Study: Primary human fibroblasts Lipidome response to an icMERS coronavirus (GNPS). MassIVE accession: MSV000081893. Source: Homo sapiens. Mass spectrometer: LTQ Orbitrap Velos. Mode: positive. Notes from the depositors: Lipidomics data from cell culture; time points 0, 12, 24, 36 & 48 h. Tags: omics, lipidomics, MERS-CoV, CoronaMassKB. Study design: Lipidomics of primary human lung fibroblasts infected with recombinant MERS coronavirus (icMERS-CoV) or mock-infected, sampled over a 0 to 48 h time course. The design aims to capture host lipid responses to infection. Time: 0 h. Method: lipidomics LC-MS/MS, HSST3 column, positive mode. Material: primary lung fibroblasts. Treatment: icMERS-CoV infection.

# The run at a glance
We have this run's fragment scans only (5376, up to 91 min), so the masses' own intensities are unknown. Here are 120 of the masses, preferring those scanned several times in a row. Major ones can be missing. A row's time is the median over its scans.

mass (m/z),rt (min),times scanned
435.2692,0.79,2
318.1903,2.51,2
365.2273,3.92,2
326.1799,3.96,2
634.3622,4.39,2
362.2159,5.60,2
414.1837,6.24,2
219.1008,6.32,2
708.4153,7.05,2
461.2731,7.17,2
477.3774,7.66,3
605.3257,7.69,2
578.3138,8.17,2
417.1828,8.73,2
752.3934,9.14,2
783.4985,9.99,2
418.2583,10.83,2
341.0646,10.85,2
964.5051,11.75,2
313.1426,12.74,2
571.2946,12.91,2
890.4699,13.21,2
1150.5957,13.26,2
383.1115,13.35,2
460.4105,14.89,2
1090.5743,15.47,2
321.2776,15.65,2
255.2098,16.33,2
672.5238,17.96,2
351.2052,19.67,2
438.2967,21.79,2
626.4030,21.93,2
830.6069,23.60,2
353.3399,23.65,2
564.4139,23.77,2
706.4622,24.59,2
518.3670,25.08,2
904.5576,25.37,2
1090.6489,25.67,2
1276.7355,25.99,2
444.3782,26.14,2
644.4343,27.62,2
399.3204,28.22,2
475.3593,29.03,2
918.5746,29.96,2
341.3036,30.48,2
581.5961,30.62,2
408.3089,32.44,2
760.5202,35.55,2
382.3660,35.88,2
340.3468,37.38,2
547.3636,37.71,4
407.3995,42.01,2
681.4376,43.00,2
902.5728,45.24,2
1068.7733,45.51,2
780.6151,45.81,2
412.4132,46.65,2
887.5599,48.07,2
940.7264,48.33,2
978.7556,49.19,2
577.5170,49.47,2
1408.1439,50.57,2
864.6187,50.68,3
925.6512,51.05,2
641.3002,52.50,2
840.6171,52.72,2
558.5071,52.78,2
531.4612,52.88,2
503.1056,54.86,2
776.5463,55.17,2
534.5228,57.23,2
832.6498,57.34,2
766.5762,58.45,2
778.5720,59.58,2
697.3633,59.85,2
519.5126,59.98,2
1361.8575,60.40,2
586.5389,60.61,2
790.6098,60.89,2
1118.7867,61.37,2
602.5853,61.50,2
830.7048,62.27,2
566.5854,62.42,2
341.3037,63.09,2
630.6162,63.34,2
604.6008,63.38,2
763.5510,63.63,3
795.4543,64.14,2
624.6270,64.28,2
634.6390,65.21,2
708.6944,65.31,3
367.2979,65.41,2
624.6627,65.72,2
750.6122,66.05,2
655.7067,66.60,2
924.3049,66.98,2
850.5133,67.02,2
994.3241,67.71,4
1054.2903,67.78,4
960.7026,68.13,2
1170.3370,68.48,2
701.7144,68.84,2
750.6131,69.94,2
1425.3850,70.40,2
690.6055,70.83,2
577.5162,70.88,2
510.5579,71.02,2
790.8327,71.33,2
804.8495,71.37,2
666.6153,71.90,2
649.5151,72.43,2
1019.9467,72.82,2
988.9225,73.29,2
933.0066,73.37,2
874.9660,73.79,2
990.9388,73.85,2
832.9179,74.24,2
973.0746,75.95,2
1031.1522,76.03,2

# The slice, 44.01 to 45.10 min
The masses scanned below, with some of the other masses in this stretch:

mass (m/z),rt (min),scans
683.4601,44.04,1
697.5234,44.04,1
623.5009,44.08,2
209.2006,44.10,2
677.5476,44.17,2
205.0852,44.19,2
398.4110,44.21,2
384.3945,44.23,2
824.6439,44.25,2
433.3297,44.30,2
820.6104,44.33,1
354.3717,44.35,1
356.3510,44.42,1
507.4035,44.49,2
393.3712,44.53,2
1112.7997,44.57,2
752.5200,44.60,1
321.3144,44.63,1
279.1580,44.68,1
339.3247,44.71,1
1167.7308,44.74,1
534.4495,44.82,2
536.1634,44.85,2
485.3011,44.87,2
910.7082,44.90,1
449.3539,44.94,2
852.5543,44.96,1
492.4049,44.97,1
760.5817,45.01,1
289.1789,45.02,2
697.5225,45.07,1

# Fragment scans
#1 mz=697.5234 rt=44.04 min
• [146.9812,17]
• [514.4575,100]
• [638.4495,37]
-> Lipid SM 32:1;O2 (C37H75N2O6P, [M+Na]+); chains and positions are not fixed.
Peaks:
- 638.4495 = C34H66NNaO6P+ loss of C3H9N
- 514.4575 = C32H61NNaO2+
- 146.9812 = C2H5NaO4P+

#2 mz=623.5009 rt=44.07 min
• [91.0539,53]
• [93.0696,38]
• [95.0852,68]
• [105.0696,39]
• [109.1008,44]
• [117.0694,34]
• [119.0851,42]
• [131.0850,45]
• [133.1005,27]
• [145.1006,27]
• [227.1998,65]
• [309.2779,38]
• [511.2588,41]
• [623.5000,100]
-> Likely formula C41H68O5 ([M+H-H2O]+, ion C41H67O4+).
Peaks:
- 623.5000 = precursor
- 309.2779 = C20H37O2+
- 227.1998 = C14H27O2+
- 145.1006 = C11H13+
- 133.1005 = C10H13+
- 131.0850 = C10H11+
- 119.0851 = C9H11+
- 117.0694 = C9H9+
- 109.1008 = C8H13+
- 105.0696 = C8H9+
- 95.0852 = C7H11+
- 93.0696 = C7H9+
- 91.0539 = C7H7+

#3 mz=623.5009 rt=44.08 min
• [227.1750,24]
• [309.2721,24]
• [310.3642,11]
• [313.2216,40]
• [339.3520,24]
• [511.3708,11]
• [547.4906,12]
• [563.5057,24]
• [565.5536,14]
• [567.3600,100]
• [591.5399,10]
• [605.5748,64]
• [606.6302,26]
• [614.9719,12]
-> The ion is C41H67O4+. This scan alone may not settle the call. Some main peaks are unassigned, so the spectrum may be mixed.

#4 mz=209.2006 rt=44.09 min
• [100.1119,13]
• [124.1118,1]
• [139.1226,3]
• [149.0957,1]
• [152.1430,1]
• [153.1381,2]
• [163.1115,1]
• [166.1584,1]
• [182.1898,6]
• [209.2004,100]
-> Likely formula C13H24N2 ([M+H]+, ion C13H25N2+).
Peaks:
- 209.2004 = precursor
- 182.1898 = C12H24N+ loss of HCN
- 166.1584 = C11H20N+ loss of C2H5N
- 153.1381 = C9H17N2+ loss of C4H8
- 152.1430 = C10H18N+ loss of C3H7N
- 139.1226 = C8H15N2+ loss of C5H10
- 124.1118 = C8H14N+ loss of C5H11N
- 100.1119 = C6H14N+

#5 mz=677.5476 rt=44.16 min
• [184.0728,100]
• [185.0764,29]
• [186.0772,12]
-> Tentative composition C37H76N2O6P+. The selected precursor is its M+2 isotope peak.

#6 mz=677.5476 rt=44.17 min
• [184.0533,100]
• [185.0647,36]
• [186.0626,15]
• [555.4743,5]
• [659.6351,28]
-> Tentative composition C37H76N2O6P+. The selected precursor is its M+2 isotope peak.

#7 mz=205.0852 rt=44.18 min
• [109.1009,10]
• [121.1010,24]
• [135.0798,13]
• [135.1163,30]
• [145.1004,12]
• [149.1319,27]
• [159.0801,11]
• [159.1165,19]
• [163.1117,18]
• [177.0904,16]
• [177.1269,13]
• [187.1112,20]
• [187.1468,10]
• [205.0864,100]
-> The ion is C12H13O3+. This scan alone may not settle the call.

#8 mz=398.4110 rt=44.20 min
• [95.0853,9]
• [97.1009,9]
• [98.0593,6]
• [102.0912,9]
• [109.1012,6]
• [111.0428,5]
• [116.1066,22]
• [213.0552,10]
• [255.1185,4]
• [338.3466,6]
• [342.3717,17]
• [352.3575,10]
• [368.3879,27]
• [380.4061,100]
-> Small ions: 116.1066 C6H14NO+, 109.1012 C8H13+, 102.0912 C5H12NO+, 97.1009 C7H13+, 95.0853 C7H11+.

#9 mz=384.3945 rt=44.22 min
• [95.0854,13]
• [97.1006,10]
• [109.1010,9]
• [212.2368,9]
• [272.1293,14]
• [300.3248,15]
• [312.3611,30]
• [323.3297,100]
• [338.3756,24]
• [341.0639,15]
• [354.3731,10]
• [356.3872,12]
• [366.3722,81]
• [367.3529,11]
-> Small ions: 109.1010 C8H13+, 97.1006 C7H13+, 95.0854 C7H11+.

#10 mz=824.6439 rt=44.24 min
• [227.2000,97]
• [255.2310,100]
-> Likely formula C44H86O12 ([M+NH4]+, ion C44H90NO12+). Class: Glycerolipids.
Structure candidates for C44H86O12 [M+NH4]+, most likely first:
- CCCCCCCCCCCCCC(=O)OCCOCCOCCOCCOCCOCCOCCOCCOCCOC(=O)CCCCCCCCCCC (in silico) 23%
- something else 77%
Peaks:
- 255.2310 = C16H31O2+
- 227.2000 = C14H27O2+

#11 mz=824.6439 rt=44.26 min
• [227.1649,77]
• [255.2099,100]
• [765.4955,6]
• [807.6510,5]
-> Likely formula C44H86O12 ([M+NH4]+, ion C44H90NO12+). This scan alone may not settle the call.
Structure candidates for C44H86O12 [M+NH4]+, most likely first:
- CCCCCCCCCCCCCC(=O)OCCOCCOCCOCCOCCOCCOCCOCCOCCOC(=O)CCCCCCCCCCC (in silico) 19%
- something else 81%
Peaks:
- 255.2099 = C19H27+

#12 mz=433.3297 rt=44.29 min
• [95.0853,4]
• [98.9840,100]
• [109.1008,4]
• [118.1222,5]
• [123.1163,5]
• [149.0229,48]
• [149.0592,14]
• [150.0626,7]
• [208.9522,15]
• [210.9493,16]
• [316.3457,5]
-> Tentative composition C27H45O4+.

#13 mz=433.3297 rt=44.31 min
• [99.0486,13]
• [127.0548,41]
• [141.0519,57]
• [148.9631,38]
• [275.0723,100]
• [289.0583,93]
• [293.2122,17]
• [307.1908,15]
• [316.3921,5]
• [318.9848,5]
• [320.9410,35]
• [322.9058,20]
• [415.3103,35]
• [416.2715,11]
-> Tentative composition C27H45O4+. Some main peaks are unassigned, so the spectrum may be mixed.

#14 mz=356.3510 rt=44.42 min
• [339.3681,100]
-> The ion is C22H46NO2+. Some main peaks are unassigned, so the spectrum may be mixed.

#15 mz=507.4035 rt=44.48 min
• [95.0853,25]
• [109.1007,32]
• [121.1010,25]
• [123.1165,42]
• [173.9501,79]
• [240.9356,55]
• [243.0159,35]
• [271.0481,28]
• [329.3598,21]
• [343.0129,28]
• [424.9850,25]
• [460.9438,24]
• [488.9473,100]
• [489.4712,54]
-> Small ions: 123.1165 C9H15+, 121.1010 C9H13+, 109.1007 C8H13+, 95.0853 C7H11+.

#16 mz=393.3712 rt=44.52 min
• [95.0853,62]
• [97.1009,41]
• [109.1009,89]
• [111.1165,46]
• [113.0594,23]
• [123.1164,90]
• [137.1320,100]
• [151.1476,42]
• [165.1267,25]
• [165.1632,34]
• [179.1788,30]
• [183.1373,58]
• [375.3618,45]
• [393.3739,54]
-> Tentative composition C26H49O2+.
Peaks:
- 393.3739 = precursor
- 375.3618 = C26H47O+ loss of H2O
- 183.1373 = C11H19O2+
- 179.1788 = C13H23+
- 165.1632 = C12H21+
- 165.1267 = C11H17O+
- 151.1476 = C11H19+
- 137.1320 = C10H17+
- 123.1164 = C9H15+
- 113.0594 = C6H9O2+
- 111.1165 = C8H15+
- 109.1009 = C8H13+
- 97.1009 = C7H13+
- 95.0853 = C7H11+

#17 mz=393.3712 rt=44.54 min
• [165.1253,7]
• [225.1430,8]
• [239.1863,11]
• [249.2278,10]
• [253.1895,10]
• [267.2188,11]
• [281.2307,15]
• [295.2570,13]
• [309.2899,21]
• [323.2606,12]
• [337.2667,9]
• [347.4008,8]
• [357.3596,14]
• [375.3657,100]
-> Tentative composition C26H49O2+. This scan alone may not settle the call. Some main peaks are unassigned, so the spectrum may be mixed.

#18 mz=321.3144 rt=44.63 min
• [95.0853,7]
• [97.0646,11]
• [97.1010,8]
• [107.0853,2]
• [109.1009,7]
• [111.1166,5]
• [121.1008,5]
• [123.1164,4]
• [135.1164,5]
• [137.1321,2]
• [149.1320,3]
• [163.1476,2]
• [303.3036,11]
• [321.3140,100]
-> The ion is C22H41O+.
Peaks:
- 321.3140 = precursor
- 303.3036 = C22H39+ loss of H2O
- 163.1476 = C12H19+
- 149.1320 = C11H17+
- 137.1321 = C10H17+
- 135.1164 = C10H15+
- 123.1164 = C9H15+
- 121.1008 = C9H13+
- 111.1166 = C8H15+
- 109.1009 = C8H13+
- 107.0853 = C8H11+
- 97.1010 = C7H13+
- 97.0646 = C6H9O+
- 95.0853 = C7H11+

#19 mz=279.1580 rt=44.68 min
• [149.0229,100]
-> Putatively Dibutyl phthalate (C16H22O4, [M+H]+): CCCCOC(=O)c1ccccc1C(=O)OCCCC A positional isomer or stereoisomer could give the same spectrum.
Peaks:
- 149.0229 = C8H5O3+

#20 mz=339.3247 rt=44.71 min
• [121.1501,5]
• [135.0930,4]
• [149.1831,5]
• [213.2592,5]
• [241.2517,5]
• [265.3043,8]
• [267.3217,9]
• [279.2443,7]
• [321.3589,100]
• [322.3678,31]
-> Tentative composition C22H43O2+. This scan alone may not settle the call.

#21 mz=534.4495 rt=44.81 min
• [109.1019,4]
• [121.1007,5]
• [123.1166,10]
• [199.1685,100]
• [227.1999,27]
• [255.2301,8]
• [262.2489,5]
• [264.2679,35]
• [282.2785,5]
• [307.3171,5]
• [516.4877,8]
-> Tentative composition C33H60NO4+.
Peaks:
- 282.2785 = C18H36NO+
- 264.2679 = C18H34N+
- 255.2301 = C16H31O2+
- 227.1999 = C14H27O2+
- 199.1685 = C12H23O2+
- 123.1166 = C9H15+
- 121.1007 = C9H13+
- 109.1019 = C8H13+

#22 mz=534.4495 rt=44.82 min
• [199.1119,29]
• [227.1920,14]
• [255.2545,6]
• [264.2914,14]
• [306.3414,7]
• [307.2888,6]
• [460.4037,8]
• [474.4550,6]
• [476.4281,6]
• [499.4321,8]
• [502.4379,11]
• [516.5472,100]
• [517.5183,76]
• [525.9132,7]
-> Tentative composition C33H60NO4+. This scan alone may not settle the call.

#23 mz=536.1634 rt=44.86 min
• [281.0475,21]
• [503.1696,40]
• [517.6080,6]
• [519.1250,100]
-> Likely siloxane background ion. This scan alone may not settle the call.

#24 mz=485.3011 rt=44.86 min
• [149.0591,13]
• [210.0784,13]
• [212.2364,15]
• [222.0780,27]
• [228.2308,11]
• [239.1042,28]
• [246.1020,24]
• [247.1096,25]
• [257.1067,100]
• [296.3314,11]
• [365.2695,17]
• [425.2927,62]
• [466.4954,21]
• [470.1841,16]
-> No annotation.

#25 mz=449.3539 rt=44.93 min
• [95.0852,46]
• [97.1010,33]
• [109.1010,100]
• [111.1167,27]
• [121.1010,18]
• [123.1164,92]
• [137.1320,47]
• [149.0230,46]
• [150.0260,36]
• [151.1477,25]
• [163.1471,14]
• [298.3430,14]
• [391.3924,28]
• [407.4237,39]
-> Small ions: 163.1471 C12H19+, 151.1477 C11H19+, 137.1320 C10H17+, 123.1164 C9H15+, 121.1010 C9H13+, 111.1167 C8H15+, 109.1010 C8H13+, 97.1010 C7H13+, 95.0852 C7H11+.

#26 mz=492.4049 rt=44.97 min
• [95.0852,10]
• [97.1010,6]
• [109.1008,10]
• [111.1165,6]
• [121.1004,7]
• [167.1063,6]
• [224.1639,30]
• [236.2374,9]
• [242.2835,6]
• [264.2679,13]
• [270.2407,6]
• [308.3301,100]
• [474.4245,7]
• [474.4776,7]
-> Formula candidates: C30H54NO4+ 0.33. Small ions: 121.1004 C9H13+, 111.1165 C8H15+, 109.1008 C8H13+, 97.1010 C7H13+, 95.0852 C7H11+.

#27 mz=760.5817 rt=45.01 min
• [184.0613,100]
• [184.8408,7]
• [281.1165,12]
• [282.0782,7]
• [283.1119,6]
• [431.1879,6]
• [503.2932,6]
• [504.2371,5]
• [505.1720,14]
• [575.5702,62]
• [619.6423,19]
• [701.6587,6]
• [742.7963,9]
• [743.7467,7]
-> Tentative composition C42H83NO8P+. This scan alone may not settle the call.

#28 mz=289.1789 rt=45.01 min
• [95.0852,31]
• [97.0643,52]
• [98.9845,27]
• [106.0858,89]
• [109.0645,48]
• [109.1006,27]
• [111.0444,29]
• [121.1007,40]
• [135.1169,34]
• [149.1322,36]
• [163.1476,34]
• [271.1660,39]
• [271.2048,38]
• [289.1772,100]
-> Tentative composition C18H25O3+.
Structure candidates for C18H24O3 [M+H]+, most likely first:
- CC12CCC3C(CCC4=CC(=O)CCC43C)C1COC2=O 34%
- CC1C2CCC3=CC(=O)C=CC3(C)C2CCC1(C)C(=O)O 6%
- CC1(C)CCC2C(CCC3=CC(=O)C=CC32C)C1C(=O)O 4%
- something else 56%
Peaks:
- 289.1772 = precursor
- 163.1476 = C12H19+
- 149.1322 = C11H17+
- 135.1169 = C10H15+
- 121.1007 = C9H13+
- 111.0444 = C6H7O2+
- 109.1006 = C8H13+
- 109.0645 = C7H9O+
- 97.0643 = C6H9O+
- 95.0852 = C7H11+

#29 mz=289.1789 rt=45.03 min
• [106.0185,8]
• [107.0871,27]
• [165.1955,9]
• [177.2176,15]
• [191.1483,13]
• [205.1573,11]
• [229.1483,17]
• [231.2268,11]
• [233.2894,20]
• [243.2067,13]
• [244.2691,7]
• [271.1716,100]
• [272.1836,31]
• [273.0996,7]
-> Tentative composition C18H25O3+.

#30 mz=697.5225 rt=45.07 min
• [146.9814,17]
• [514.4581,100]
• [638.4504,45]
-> Lipid SM 32:1;O2 (C37H75N2O6P, [M+Na]+); chains and positions are not fixed.
Peaks:
- 638.4504 = C34H66NNaO6P+ loss of C3H9N
- 514.4581 = C32H61NNaO2+
- 146.9814 = C2H5NaO4P+

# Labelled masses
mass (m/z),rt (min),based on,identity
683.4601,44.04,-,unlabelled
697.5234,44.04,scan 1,"SM 32:1;O2, C37H75N2O6P [M+Na]+"
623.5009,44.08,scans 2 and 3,probably C41H68O5 [M+H-H2O]+
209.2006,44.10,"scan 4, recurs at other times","probably C13H24N2 [M+H]+ (perhaps background, or a peak's tail)"
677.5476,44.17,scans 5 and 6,perhaps an isotope peak of C37H76N2O6P+
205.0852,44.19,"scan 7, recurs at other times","probably C12H13O3+ (perhaps background, or a peak's tail)"
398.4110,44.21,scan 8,unlabelled
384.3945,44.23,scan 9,unlabelled
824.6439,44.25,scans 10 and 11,probably C44H86O12 [M+NH4]+
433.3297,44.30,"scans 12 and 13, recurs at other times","tentatively C27H45O4+ (perhaps background, or a peak's tail)"
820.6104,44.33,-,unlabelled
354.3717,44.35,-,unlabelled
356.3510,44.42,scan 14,probably C22H46NO2+ (the spectrum may be mixed)
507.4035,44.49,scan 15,unlabelled
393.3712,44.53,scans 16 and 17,tentatively C26H49O2+
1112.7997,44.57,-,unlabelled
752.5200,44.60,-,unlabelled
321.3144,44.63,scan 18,C22H41O+
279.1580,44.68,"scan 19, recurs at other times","putatively Dibutyl phthalate or an isomer, C16H22O4 [M+H]+, usually a lab contaminant (perhaps background, or a peak's tail)"
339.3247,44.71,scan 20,tentatively C22H43O2+
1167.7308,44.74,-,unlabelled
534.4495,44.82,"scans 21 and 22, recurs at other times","tentatively C33H60NO4+ (perhaps background, or a peak's tail)"
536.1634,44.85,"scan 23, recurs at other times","probably a siloxane background ion (perhaps background, or a peak's tail)"
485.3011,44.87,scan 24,unlabelled
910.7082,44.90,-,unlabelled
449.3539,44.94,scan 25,unlabelled
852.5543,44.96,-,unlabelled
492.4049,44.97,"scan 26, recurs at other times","unlabelled (perhaps background, or a peak's tail)"
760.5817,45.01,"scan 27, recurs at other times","tentatively C42H83NO8P+ (perhaps background, or a peak's tail)"
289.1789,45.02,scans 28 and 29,tentatively C18H25O3+
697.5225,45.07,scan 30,"SM 32:1;O2, C37H75N2O6P [M+Na]+"